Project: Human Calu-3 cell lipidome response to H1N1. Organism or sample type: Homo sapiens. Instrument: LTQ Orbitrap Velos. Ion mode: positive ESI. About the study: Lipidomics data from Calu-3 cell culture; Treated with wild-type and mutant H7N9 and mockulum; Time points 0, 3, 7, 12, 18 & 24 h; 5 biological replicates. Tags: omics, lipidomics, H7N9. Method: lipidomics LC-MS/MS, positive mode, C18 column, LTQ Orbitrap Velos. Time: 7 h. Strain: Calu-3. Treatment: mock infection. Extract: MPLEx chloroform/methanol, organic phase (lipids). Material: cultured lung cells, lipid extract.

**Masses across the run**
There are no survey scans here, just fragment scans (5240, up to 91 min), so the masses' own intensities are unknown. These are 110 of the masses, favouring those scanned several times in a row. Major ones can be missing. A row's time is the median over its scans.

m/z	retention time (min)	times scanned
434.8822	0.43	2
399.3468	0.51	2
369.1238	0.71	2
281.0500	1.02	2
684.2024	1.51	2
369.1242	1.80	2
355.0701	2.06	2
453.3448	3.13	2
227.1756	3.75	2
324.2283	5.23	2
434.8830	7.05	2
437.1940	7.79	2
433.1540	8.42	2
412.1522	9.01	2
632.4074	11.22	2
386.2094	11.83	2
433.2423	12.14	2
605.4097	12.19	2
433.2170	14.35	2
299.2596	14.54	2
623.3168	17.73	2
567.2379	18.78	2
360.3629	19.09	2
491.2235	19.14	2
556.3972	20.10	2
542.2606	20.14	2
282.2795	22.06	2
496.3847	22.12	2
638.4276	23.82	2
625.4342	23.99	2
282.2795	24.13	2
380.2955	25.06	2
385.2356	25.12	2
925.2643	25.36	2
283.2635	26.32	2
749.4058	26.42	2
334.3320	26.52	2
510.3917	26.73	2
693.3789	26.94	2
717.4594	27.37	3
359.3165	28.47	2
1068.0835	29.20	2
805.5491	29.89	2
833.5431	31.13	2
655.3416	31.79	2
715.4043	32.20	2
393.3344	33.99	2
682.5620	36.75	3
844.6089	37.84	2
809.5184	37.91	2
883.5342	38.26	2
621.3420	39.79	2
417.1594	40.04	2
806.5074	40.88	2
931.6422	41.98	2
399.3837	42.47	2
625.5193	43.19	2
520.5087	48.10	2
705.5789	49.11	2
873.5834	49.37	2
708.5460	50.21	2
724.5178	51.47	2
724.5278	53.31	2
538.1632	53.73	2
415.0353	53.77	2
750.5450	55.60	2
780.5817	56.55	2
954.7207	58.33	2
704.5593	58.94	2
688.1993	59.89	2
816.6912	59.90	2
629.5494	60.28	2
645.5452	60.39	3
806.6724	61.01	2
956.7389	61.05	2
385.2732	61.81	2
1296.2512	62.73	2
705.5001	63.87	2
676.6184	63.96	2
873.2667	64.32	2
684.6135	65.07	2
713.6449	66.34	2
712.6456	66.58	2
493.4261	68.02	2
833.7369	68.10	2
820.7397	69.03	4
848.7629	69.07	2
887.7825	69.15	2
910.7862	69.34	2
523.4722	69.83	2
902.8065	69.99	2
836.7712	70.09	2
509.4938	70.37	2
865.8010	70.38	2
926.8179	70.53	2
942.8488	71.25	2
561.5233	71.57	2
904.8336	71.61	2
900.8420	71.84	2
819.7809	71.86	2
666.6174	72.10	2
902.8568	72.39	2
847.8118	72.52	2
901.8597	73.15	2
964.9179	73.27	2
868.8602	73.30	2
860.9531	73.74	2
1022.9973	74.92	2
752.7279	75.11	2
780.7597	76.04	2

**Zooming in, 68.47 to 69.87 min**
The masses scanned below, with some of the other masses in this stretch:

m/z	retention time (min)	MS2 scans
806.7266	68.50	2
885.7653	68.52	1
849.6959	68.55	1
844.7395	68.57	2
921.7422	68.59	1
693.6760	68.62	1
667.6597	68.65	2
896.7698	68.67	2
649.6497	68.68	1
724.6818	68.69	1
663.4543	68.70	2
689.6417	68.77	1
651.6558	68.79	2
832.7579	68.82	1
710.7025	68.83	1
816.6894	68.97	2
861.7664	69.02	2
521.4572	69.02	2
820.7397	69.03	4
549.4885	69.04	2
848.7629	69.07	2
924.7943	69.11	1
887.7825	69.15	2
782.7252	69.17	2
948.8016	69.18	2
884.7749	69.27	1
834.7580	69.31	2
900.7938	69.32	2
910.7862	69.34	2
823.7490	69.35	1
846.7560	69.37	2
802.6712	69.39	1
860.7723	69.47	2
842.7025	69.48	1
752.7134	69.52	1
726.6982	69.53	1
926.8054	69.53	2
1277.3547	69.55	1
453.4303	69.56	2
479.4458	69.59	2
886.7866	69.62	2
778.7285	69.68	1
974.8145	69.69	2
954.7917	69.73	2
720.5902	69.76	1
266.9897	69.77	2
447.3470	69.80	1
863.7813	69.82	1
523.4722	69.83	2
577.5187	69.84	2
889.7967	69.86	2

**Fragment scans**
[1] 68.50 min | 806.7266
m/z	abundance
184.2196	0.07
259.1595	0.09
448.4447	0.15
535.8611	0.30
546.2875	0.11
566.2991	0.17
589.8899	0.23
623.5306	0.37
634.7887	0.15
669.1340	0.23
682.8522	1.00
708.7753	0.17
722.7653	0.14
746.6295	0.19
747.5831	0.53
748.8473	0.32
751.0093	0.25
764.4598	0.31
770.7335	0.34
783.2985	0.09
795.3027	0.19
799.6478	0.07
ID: Tentative composition C50H96NO6+. This scan alone may not settle the call.

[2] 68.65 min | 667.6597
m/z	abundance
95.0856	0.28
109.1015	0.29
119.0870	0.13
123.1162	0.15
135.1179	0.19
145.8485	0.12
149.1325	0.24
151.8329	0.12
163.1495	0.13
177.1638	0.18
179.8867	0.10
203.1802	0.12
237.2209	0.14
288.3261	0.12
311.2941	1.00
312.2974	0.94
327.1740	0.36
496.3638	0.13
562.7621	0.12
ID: Low-mass fragments fit 149.1325 C11H17+, 123.1162 C9H15+, 109.1015 C8H13+, 95.0856 C7H11+.

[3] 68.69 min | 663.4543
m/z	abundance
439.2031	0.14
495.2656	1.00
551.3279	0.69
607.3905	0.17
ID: Mass differences fit C4H8 to 607.3905. [M+H]+ of C42H63O4P, probably Tris(2,4-di-tert-butylphenyl)phosphate, CC(C)(C)c1ccc(OP(=O)(Oc2ccc(C(C)(C)C)cc2C(C)(C)C)Oc2ccc(C(C)(C)C)cc2C(C)(C)C)c(C(C)(C)C)c1. Likely class: Organic phosphoric acids and derivatives.
Possible structures for C42H63O4P [M+H]+ (probability): Tris(2,4-di-tert-butylphenyl)phosphate, CC(C)(C)c1ccc(OP(=O)(Oc2ccc(C(C)(C)C)cc2C(C)(C)C)Oc2ccc(C(C)(C)C)cc2C(C)(C)C)c(C(C)(C)C)c1, p=0.80; tris(3,5-ditert-butylphenyl) phosphate, CC(C)(C)c1cc(OP(=O)(Oc2cc(C(C)(C)C)cc(C(C)(C)C)c2)Oc2cc(C(C)(C)C)cc(C(C)(C)C)c2)cc(C(C)(C)C)c1, p=0.04; something else, p=0.16

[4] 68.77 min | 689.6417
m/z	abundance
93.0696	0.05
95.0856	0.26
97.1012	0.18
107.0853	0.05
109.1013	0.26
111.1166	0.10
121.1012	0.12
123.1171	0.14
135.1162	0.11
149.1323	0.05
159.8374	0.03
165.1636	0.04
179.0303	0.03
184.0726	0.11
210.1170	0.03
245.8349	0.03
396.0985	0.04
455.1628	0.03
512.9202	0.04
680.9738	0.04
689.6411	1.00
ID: Low-mass fragments fit 123.1171 C9H15+, 121.1012 C9H13+, 109.1013 C8H13+, 97.1012 C7H13+, 95.0856 C7H11+. Candidate ion formulas, none certain: C45H85O4+ 0.23; C40H85N2O6+ 0.10.

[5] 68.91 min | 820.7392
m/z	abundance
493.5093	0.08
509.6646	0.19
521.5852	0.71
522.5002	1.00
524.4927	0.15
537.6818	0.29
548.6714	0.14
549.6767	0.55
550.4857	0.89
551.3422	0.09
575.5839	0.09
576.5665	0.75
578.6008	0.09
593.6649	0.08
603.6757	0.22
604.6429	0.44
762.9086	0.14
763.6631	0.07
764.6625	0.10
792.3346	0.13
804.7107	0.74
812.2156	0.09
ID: Tentative composition C51H98NO6+.

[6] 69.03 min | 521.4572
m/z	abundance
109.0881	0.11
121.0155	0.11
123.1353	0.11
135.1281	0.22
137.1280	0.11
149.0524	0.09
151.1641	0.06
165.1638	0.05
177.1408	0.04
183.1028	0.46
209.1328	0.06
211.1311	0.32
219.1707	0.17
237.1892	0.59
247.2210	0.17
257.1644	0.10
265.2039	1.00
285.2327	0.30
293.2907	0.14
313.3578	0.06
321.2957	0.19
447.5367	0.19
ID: Ion formula C33H61O4+; adduct and structure open. This scan alone may not settle the call.

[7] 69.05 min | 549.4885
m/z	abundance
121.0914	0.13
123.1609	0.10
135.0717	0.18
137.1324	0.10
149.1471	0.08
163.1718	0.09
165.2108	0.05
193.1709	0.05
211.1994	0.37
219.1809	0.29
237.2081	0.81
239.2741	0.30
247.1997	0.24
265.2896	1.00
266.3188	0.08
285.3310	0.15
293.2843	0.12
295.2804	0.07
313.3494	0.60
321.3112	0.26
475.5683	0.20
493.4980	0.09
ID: Tentative composition C35H65O4+.

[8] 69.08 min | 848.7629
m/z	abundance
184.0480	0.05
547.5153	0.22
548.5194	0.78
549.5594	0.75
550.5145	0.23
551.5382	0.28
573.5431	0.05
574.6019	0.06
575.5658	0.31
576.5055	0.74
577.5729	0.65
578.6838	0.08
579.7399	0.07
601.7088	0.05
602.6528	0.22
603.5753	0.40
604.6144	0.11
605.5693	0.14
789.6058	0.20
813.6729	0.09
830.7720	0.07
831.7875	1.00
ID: Tentative composition C53H100NO6+. What was isolated is the M+2 isotope of that ion.

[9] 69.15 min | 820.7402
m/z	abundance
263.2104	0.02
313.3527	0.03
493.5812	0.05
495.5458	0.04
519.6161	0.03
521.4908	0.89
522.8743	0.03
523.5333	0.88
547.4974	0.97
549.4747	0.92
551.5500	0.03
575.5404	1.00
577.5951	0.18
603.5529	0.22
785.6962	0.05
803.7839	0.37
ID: Tentative composition C51H98NO6+.

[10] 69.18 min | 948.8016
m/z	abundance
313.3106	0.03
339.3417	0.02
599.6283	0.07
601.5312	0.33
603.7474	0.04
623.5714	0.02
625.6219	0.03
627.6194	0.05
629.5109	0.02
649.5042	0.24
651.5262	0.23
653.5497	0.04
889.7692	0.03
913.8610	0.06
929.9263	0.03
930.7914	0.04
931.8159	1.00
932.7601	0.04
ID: Ion formula C61H106NO6+; adduct and structure open.

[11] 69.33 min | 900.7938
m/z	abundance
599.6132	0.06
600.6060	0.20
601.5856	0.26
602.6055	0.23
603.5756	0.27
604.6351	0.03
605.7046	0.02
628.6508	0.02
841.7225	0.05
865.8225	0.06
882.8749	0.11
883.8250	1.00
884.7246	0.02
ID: Ion formula C57H104NO6+; adduct and structure open. What was isolated is the M+2 isotope of that ion.

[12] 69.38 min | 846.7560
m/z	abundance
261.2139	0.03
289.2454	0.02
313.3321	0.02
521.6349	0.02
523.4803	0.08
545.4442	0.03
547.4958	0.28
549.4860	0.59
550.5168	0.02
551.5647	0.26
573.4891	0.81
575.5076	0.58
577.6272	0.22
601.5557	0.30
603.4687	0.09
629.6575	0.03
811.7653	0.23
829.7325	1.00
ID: Fragment formulas: 601.5557 C40H73O3+, 577.6272 C40H81O+, 573.4891 C37H65O4+, 549.4860 C35H65O4+. Ion formula C53H100NO6+; adduct and structure open. Likely class: Glycerolipids.

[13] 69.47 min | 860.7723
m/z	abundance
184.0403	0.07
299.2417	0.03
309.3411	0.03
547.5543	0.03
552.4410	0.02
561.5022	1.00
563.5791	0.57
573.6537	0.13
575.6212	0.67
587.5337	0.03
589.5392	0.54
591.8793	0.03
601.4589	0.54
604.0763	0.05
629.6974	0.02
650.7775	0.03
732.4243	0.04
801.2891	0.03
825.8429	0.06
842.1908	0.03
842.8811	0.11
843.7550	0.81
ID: Assigned product ions: 589.5392 C35H73O6+, 184.0403 C11H6NO2+. Tentative composition C54H102NO6+.

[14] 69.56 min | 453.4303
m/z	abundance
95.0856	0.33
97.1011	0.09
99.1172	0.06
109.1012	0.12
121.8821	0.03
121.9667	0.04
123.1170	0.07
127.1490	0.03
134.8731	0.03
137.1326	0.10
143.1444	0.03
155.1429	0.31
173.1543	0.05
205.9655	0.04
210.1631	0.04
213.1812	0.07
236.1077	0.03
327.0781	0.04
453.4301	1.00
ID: Tentative composition C29H57O3+.

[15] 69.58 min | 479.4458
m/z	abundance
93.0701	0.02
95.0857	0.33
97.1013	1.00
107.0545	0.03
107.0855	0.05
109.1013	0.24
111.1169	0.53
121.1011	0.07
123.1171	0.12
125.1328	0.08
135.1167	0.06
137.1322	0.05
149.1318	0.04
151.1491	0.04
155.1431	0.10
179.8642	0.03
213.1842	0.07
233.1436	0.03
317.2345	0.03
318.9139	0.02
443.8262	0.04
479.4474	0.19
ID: Tentative composition C31H59O3+.

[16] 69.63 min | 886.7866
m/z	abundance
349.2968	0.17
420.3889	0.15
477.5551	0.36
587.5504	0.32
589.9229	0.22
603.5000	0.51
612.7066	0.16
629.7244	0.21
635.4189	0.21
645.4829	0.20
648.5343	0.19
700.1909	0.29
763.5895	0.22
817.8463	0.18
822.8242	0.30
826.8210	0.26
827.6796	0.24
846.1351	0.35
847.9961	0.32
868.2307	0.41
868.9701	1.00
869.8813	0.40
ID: Tentative composition C56H104NO6+.

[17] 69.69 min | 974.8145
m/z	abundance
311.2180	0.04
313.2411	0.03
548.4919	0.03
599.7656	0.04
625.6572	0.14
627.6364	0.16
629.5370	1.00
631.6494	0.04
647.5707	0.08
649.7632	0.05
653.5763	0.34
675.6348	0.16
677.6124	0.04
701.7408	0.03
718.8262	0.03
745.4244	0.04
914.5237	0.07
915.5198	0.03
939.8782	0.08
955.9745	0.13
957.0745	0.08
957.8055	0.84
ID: Ion formula C63H108NO6+; adduct and structure open. This scan alone may not settle the call.

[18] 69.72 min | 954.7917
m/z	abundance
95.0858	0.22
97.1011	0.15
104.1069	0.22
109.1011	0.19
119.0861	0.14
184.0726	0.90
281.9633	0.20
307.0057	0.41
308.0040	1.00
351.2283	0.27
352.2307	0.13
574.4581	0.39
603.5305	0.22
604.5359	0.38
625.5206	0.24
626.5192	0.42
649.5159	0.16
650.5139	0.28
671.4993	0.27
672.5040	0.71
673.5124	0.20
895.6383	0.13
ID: Low-mass fragments fit 119.0861 C9H11+, 109.1011 C8H13+, 104.1069 C5H14NO+, 97.1011 C7H13+, 95.0858 C7H11+. Often a marker: 104.1069 (choline); isomers are possible.

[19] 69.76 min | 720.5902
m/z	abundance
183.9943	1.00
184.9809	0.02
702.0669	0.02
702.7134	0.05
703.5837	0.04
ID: Tentative composition C40H83NO7P+.

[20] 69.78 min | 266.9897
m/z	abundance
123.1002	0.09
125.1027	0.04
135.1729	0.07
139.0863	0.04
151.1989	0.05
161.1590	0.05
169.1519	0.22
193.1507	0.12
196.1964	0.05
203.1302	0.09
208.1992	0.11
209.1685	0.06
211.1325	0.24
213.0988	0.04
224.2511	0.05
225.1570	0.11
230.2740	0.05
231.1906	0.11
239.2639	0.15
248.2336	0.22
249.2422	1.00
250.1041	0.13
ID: Reads as inorganic or metal-containing ion. This scan alone may not settle the call.

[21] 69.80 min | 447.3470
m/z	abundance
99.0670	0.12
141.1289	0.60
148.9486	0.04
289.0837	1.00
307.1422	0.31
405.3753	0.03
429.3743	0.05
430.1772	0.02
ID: Tentative composition C28H47O4+. This scan alone may not settle the call. Much of the strong signal is not assigned to this ion.

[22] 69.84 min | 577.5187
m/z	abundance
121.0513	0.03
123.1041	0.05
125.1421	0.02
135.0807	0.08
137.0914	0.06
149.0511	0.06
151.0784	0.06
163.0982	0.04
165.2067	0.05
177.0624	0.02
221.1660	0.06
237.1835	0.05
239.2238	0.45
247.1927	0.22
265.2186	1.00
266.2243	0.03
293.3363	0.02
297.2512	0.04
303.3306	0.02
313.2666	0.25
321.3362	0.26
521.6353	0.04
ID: Ion formula C37H69O4+; adduct and structure open. This scan alone may not settle the call.

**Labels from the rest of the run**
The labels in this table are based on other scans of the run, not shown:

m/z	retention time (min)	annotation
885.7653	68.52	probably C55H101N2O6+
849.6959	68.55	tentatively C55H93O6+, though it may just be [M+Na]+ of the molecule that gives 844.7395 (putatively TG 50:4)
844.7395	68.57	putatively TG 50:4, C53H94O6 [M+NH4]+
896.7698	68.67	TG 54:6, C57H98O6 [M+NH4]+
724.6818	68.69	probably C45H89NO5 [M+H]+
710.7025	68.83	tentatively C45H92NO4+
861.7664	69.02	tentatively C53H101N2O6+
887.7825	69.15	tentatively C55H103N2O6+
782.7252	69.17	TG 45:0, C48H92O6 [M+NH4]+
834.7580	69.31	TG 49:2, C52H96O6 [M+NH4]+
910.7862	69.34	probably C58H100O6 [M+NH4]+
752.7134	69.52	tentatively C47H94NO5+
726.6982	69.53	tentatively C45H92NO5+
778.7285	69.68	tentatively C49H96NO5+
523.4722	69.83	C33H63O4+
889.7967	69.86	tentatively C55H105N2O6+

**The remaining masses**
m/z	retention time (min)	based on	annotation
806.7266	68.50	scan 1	tentatively C50H96NO6+
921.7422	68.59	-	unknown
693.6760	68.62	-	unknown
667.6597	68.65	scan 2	unknown
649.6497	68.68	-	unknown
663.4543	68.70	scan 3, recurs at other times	likely Tris(2,4-di-tert-butylphenyl)phosphate, C42H63O4P [M+H]+, usually a lab contaminant (perhaps background, or a peak's tail)
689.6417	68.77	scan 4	unknown
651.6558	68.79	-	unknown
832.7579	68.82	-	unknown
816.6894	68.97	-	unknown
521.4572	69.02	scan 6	probably C33H61O4+
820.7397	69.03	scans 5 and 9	tentatively C51H98NO6+
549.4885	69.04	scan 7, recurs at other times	tentatively C35H65O4+ (perhaps background, or a peak's tail)
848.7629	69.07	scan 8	perhaps an isotope peak of C53H100NO6+
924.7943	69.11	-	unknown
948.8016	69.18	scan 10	probably C61H106NO6+
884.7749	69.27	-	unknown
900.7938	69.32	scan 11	perhaps an isotope peak of C57H104NO6+
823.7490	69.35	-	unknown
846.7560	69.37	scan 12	C53H100NO6+
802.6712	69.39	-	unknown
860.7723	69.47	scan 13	tentatively C54H102NO6+
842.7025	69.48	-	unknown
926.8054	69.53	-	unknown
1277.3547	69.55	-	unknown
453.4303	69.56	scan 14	tentatively C29H57O3+
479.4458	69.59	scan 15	tentatively C31H59O3+
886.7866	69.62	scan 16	tentatively C56H104NO6+
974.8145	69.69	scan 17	probably C63H108NO6+
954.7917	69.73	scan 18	unknown
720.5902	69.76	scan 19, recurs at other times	tentatively C40H83NO7P+ (perhaps background, or a peak's tail)
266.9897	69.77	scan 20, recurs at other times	probably an inorganic or metal-containing ion (perhaps background, or a peak's tail)
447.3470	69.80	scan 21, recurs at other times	tentatively C28H47O4+ (the spectrum may be mixed) (perhaps background, or a peak's tail)
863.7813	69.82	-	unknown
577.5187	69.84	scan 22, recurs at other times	probably C37H69O4+ (perhaps background, or a peak's tail)